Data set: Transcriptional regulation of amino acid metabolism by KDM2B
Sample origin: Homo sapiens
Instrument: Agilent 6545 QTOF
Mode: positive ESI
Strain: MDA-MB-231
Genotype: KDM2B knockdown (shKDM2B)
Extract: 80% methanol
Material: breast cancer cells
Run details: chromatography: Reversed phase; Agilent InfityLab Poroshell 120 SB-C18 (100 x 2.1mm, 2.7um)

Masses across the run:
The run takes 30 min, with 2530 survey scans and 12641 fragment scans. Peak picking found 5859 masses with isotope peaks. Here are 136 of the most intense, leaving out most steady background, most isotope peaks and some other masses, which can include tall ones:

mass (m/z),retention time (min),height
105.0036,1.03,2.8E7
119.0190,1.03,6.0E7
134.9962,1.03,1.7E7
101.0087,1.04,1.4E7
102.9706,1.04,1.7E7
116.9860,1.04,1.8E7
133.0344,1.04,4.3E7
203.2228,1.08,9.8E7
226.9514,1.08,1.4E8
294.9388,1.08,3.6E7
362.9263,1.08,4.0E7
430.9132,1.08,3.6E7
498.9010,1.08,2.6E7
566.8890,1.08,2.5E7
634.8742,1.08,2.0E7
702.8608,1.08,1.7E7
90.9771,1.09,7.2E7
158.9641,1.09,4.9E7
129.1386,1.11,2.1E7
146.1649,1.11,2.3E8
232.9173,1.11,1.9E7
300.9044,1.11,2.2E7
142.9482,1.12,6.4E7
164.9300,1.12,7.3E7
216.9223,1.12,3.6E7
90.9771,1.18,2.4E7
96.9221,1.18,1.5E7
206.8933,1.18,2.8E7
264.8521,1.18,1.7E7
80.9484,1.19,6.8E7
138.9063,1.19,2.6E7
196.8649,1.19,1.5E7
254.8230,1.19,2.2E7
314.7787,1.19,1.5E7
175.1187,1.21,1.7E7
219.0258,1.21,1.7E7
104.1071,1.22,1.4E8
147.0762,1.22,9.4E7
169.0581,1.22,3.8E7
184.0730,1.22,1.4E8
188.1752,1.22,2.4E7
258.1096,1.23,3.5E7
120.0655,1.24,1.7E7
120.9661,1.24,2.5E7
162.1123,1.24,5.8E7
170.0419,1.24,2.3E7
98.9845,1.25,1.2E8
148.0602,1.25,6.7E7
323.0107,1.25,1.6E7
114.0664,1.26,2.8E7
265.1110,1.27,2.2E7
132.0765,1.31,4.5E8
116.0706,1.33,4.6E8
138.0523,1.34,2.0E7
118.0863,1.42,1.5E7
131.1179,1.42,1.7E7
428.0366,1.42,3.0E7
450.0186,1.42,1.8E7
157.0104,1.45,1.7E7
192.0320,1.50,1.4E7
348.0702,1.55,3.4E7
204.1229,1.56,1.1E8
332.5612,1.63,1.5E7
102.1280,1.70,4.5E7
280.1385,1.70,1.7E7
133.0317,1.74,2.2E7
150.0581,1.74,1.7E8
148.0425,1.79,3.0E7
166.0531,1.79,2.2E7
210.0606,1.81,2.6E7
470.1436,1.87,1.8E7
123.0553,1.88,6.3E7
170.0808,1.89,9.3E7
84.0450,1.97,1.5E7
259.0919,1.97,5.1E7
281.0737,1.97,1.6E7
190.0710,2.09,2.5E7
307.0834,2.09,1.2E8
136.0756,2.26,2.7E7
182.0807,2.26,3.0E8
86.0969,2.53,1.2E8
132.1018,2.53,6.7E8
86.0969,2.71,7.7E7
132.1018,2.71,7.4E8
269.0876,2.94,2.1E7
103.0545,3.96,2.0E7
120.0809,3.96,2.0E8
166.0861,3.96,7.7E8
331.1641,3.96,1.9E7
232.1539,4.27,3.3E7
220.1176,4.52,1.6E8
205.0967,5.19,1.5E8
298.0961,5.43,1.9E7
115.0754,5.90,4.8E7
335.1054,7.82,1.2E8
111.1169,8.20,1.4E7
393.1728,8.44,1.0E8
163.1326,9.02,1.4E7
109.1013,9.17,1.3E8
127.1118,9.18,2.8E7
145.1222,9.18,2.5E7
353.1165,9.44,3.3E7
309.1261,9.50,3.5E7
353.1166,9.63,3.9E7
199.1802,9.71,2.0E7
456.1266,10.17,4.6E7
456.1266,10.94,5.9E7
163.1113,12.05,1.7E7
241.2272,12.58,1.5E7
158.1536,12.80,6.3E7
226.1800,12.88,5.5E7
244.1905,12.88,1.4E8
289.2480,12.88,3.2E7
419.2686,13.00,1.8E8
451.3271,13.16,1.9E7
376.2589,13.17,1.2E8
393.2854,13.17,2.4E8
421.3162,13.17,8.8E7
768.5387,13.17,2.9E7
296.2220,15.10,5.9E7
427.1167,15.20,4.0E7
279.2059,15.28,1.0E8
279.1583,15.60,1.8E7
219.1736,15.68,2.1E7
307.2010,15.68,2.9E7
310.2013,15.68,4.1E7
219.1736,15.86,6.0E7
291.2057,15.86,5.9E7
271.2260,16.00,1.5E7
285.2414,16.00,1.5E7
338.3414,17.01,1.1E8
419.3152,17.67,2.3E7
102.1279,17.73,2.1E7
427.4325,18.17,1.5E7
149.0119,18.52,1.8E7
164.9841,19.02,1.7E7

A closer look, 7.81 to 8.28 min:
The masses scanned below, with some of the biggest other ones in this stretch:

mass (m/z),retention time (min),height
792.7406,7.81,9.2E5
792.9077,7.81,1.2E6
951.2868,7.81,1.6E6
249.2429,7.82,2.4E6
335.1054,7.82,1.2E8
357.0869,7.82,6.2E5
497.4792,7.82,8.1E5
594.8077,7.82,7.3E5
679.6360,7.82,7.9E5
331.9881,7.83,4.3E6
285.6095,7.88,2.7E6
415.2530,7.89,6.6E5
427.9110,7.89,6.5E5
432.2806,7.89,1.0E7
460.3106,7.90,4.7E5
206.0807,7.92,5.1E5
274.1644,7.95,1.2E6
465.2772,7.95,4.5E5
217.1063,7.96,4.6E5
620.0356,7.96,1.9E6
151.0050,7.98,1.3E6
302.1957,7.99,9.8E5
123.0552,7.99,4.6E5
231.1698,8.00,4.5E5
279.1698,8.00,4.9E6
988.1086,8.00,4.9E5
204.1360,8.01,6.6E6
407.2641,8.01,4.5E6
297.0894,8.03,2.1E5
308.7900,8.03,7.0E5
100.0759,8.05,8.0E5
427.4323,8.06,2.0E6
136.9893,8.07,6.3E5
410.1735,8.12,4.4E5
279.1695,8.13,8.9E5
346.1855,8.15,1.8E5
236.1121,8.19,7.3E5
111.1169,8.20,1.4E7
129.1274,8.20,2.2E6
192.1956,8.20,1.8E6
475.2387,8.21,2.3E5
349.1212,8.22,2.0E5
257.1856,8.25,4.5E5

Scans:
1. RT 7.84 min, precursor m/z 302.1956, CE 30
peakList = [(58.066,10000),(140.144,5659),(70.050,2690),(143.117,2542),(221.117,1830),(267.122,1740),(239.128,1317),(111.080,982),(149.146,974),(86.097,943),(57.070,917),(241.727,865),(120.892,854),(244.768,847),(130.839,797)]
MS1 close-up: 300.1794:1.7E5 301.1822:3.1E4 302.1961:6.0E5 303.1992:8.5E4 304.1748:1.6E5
Composition C15H28NO5+; not identified further. A better scan would help confirm this.
Peak assignments:
  57.070 C4H9+
  58.066 C3H8N+
  86.097 C5H12N+
  111.080 C7H11O+ (loss of C8H17NO4)
  140.144 C9H18N+ (loss of C6H10O5)
  221.117 C13H17O3+
  239.128 C13H19O4+

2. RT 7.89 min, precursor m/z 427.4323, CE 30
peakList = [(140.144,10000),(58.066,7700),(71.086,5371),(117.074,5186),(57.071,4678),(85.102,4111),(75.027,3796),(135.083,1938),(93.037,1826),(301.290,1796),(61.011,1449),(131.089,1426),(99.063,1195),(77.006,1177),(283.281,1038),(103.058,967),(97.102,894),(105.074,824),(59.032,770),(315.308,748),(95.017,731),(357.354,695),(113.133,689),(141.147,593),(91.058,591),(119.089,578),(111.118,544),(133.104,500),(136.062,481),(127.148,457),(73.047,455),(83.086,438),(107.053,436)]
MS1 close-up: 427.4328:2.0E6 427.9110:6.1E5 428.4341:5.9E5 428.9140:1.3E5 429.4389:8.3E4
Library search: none. No confident formula. By mass alone: 140.144 C9H18N+, 113.133 C8H17+, 111.118 C8H15+, 97.102 C7H13+, 85.102 C6H13+, 71.086 C5H11+.

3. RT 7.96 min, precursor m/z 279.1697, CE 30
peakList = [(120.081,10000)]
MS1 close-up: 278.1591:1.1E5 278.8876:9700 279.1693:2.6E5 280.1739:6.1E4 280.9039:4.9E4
H-Phe-Leu-OH, C15H22N2O3, [M+H]+, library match (level 2). SMILES CC(C)CC(NC(=O)C(N)Cc1ccccc1)C(=O)O The spectrum does not separate it from Phenylalanylisoleucine (CCC(C)C(NC(=O)C(N)Cc1ccccc1)C(=O)O). Belongs to Organic acids and derivatives / Carboxylic acids and derivatives.
Peak assignments:
  120.081 C8H10N+ (loss of C7H13NO3)

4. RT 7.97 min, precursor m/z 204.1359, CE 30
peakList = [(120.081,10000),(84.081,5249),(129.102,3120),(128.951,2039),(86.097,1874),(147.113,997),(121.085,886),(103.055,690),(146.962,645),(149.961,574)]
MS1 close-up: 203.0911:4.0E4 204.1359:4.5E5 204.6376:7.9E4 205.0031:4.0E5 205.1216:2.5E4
Likely multiply charged ion. This ion alone may not settle the call.

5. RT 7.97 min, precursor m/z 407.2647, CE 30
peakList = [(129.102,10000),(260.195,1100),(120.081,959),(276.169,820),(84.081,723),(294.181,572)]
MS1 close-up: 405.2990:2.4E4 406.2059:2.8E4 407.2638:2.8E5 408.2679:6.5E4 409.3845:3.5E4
[M+H]+ of C21H34N4O4; a weak lead is Lys-Phe-Leu, CC(C)CC(NC(=O)C(Cc1ccccc1)NC(=O)C(N)CCCCN)C(=O)O or something close to it. Class: Polypeptides.
Peak assignments:
  84.081 C5H10N+
  120.081 C8H10N+
  129.102 C6H13N2O+
  294.181 C15H24N3O3+ (loss of C6H11NO)
Ranked candidates for C21H34N4O4 [M+H]+:
  8% Lys-Phe-Leu, CC(C)CC(NC(=O)C(Cc1ccccc1)NC(=O)C(N)CCCCN)C(=O)O
  5% Lys-Phe-Ile, CCC(C)C(NC(=O)C(Cc1ccccc1)NC(=O)C(N)CCCCN)C(=O)O
  87% not listed

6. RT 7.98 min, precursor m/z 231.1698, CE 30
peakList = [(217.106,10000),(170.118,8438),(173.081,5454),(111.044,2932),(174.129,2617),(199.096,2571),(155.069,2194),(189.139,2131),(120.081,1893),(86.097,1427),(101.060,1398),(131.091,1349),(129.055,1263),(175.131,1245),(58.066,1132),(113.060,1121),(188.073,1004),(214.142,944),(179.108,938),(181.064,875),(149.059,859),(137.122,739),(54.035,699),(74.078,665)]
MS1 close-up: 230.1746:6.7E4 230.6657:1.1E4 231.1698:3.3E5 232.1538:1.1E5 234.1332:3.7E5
Tentative composition C11H23N2O3+. The call may need more than this one scan. Some main peaks are unassigned, so the spectrum may be mixed.

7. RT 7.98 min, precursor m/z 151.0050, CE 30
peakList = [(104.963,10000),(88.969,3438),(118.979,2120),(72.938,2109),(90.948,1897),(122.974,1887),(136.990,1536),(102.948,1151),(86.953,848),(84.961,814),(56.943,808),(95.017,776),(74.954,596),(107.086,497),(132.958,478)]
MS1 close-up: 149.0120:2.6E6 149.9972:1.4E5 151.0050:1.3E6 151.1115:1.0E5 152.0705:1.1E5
Likely inorganic or metal-containing ion.

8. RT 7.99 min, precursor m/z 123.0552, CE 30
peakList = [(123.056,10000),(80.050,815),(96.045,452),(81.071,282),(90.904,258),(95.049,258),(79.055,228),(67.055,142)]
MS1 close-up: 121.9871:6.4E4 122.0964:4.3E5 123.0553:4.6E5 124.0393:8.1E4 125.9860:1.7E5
[M+H]+ of C6H6N2O; probably Nicotinamide, NC(=O)c1cccnc1 or a near isomer. Class: Pyridines and derivatives.
Peak assignments:
  67.055 C5H7+ (loss of CN2O)
  80.050 C5H6N+ (loss of HNCO)
  96.045 C5H6NO+ (loss of HCN)
  123.056 C6H7N2O+ precursor
Ranked candidates for C6H6N2O [M+H]+:
  44% Nicotinamide, NC(=O)c1cccnc1
  5% Isonicotinamide, NC(=O)c1ccncc1
  51% not listed

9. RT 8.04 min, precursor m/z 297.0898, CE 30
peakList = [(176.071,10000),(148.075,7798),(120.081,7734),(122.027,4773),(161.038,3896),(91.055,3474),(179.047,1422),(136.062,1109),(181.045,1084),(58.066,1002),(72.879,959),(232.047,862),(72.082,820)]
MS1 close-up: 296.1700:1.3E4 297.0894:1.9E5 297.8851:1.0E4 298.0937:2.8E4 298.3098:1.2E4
C13H17N2O4S+; most likely C13H16N2O4S as [M+H]+. No structure assigned. Class: Carboxylic acids and derivatives.
Peak assignments:
  72.082 C4H10N+
  91.055 C7H7+
  120.081 C8H10N+ (loss of C5H7NO4S)
  122.027 C3H8NO2S+ (loss of C10H9NO2)
  176.071 C10H10NO2+ (loss of C3H7NO2S)
Ranked candidates for C13H16N2O4S [M+H]+:
  22% O=C(Cc1ccccc1)NCC(=O)NC(CS)C(=O)O (in silico)
  78% not listed

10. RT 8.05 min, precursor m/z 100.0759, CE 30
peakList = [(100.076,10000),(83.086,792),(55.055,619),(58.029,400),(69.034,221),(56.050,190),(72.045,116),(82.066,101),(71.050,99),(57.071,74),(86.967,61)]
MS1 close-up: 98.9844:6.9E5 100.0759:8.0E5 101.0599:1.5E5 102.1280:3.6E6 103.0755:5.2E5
Tentative composition C5H10NO+.
Peak assignments:
  55.055 C4H7+ (loss of CH3NO)
  56.050 C3H6N+ (loss of C2H4O)
  57.071 C4H9+ (loss of HNCO)
  58.029 C2H4NO+ (loss of C3H6)
  69.034 C4H5O+ (loss of CH5N)
  71.050 C4H7O+ (loss of CH3N)
  72.045 C3H6NO+ (loss of C2H4)
  82.066 C5H8N+ (loss of H2O)
  100.076 C5H10NO+ precursor

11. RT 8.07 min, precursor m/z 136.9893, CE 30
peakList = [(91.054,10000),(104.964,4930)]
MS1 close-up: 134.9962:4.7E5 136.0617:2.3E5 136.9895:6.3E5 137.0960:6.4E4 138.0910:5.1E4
Likely iron adduct ion: FeC2H9O3+. A better scan would help confirm this.

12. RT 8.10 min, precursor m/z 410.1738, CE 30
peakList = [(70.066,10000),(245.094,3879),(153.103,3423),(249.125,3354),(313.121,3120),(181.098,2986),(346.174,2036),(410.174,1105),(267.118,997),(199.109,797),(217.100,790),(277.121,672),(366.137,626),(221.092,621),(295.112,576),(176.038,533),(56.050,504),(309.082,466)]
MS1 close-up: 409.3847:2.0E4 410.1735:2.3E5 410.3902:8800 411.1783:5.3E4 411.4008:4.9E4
C19H28N3O5S+; most likely C19H27N3O5S as [M+H]+. No structure assigned. Class: Polypeptides.
Peak assignments:
  56.050 C3H6N+
  70.066 C4H8N+
  153.103 C8H13N2O+
  176.038 C6H10NO3S+
  181.098 C9H13N2O2+
  199.109 C9H15N2O3+
  221.092 C11H13N2O3+ (loss of C8H15NO2S)
  249.125 C13H17N2O3+ (loss of C6H11NO2S)
  267.118 C13H19N2O2S+ (loss of C6H9NO3)
  295.112 C14H19N2O3S+ (loss of C5H9NO2)
  410.174 C19H28N3O5S+ precursor
Ranked candidates for C19H27N3O5S [M+H]+:
  22% CS(=O)CCC(NC(=O)C1CCCN1)C(=O)NC(Cc1ccccc1)C(=O)O (in silico)
  78% not listed

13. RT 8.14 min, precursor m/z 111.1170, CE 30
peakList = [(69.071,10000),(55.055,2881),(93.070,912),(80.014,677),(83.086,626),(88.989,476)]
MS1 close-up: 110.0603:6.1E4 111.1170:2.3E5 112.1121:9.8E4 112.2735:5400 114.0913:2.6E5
Composition C8H15+; not identified further.
Peak assignments:
  55.055 C4H7+ (loss of C4H8)
  69.071 C5H9+ (loss of C3H6)
  83.086 C6H11+ (loss of C2H4)

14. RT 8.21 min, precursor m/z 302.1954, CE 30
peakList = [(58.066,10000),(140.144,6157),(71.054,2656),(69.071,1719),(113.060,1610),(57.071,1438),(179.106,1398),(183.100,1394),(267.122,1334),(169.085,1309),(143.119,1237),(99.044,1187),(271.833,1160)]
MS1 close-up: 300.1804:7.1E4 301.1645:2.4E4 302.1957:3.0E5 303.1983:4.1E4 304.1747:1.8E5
Composition C15H28NO5+; not identified further.
Peak assignments:
  57.071 C4H9+
  58.066 C3H8N+
  69.071 C5H9+
  99.044 C5H7O2+
  113.060 C6H9O2+ (loss of C9H19NO3)
  140.144 C9H18N+ (loss of C6H10O5)
Ranked candidates for C15H27NO5 [M+H]+:
  11% CC1(C)CC(OC(=O)CCC(=O)OCCO)CC(C)(C)N1
  6% 2-(2,2,6,6-tetramethylpiperidin-4-yl)oxyhexanedioic acid, CC1(C)CC(OC(CCCC(=O)O)C(=O)O)CC(C)(C)N1
  83% not listed

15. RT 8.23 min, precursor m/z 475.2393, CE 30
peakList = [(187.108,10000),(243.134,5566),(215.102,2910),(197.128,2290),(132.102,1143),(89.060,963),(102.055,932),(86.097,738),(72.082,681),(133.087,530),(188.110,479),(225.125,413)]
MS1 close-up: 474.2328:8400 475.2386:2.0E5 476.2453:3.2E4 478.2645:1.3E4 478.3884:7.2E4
C20H35N4O9+; most likely C20H34N4O9 as [M+H]+. No structure assigned. Class: Polypeptides.
Peak assignments:
  72.082 C4H10N+
  86.097 C5H12N+
  89.060 C4H9O2+
  102.055 C4H8NO2+
  132.102 C6H14NO2+
  133.087 C6H13O3+
  187.108 C8H15N2O3+
Ranked candidates for C20H34N4O9 [M+H]+:
  13% CC(C)CC(NC(=O)C(CCC(=O)O)NC(=O)C(NC(=O)C(N)CC(=O)O)C(C)C)C(=O)O (in silico)
  3% CCC(C)C(NC(=O)C(CCC(=O)O)NC(=O)C(NC(=O)C(N)CC(=O)O)C(C)C)C(=O)O (in silico)
  84% not listed

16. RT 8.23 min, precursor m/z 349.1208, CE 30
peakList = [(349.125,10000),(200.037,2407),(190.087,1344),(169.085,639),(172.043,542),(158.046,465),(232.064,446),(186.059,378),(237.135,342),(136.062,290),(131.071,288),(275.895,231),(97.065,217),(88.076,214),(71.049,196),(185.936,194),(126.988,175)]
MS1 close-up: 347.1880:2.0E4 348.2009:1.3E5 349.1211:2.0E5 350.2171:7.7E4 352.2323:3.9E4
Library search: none. No confident formula. By mass alone: 158.046 C6H8NO4+, 136.062 C5H6N5+, 131.071 C6H11O3+, 97.065 C6H9O+, 88.076 C4H10NO+, 71.049 C4H7O+.

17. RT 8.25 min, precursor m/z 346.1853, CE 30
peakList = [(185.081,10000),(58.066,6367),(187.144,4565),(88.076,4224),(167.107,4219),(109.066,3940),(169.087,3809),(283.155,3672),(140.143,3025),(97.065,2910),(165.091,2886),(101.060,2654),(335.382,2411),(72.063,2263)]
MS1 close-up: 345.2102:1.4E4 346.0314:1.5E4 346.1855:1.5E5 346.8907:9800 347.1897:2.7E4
Tentative composition C16H28NO7+. A better scan would help confirm this.
Peak assignments:
  58.066 C3H8N+
  88.076 C4H10NO+
  97.065 C6H9O+
  101.060 C5H9O2+
  109.066 C7H9O+
  165.091 C10H13O2+ (loss of C6H15NO5)
  167.107 C10H15O2+ (loss of C6H13NO5)
  169.087 C9H13O3+ (loss of C7H15NO4)
  185.081 C9H13O4+ (loss of C7H15NO3)
  283.155 C15H23O5+ (loss of CH5NO2)

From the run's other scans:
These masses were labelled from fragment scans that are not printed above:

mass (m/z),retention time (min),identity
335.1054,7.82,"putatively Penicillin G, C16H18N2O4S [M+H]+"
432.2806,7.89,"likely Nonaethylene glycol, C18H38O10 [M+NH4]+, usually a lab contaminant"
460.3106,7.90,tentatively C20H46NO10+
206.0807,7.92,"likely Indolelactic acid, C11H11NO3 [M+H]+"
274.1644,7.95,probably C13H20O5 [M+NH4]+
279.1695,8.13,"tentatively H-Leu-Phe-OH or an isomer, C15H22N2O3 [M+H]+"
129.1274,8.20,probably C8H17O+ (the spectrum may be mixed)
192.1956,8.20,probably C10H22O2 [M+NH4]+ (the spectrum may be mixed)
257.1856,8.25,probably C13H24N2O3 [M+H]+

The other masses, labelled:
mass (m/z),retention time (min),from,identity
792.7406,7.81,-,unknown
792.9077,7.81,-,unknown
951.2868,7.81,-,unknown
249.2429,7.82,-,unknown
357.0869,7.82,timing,probably [M+Na]+ of the molecule that gives 335.1054 (putatively Penicillin G)
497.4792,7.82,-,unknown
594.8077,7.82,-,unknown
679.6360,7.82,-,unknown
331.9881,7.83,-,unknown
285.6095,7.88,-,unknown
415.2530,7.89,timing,"probably [M+H]+ of the molecule that gives 432.2806 (likely Nonaethylene glycol), usually a lab contaminant"
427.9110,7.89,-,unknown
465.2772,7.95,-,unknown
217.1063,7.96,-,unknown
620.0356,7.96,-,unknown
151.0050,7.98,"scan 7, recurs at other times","probably an inorganic or metal-containing ion (perhaps background, or a peak's tail)"
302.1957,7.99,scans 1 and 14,probably C15H28NO5+
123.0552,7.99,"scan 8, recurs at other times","likely Nicotinamide or an isomer, C6H6N2O [M+H]+ (perhaps background, or a peak's tail)"
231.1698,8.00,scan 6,tentatively C11H23N2O3+ (the spectrum may be mixed)
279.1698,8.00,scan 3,"putatively H-Phe-Leu-OH or an isomer, C15H22N2O3 [M+H]+"
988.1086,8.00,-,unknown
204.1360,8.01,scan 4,probably a multiply charged ion
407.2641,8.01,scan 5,"tentatively Lys-Phe-Leu or an isomer, C21H34N4O4 [M+H]+"
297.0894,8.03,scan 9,probably C13H16N2O4S [M+H]+
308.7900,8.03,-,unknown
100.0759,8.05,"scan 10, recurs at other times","tentatively C5H10NO+ (perhaps background, or a peak's tail)"
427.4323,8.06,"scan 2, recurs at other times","unknown (perhaps background, or a peak's tail)"
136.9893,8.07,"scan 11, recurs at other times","probably an iron adduct ion (perhaps background, or a peak's tail)"
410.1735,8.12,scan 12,probably C19H27N3O5S [M+H]+
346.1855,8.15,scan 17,tentatively C16H28NO7+
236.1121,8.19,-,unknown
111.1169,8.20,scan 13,C8H15+
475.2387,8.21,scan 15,probably C20H34N4O9 [M+H]+
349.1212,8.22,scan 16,unknown

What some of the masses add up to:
- At 7.82 min, 2 masses probably come from one molecule, putatively Penicillin G (C16H18N2O4S): 335.1054 [M+H]+ and 357.0869 [M+Na]+.
- At 7.89 min, 2 masses probably come from one molecule, likely Nonaethylene glycol (C18H38O10), usually a lab contaminant: 432.2806 [M+NH4]+ and 415.2530 [M+H]+.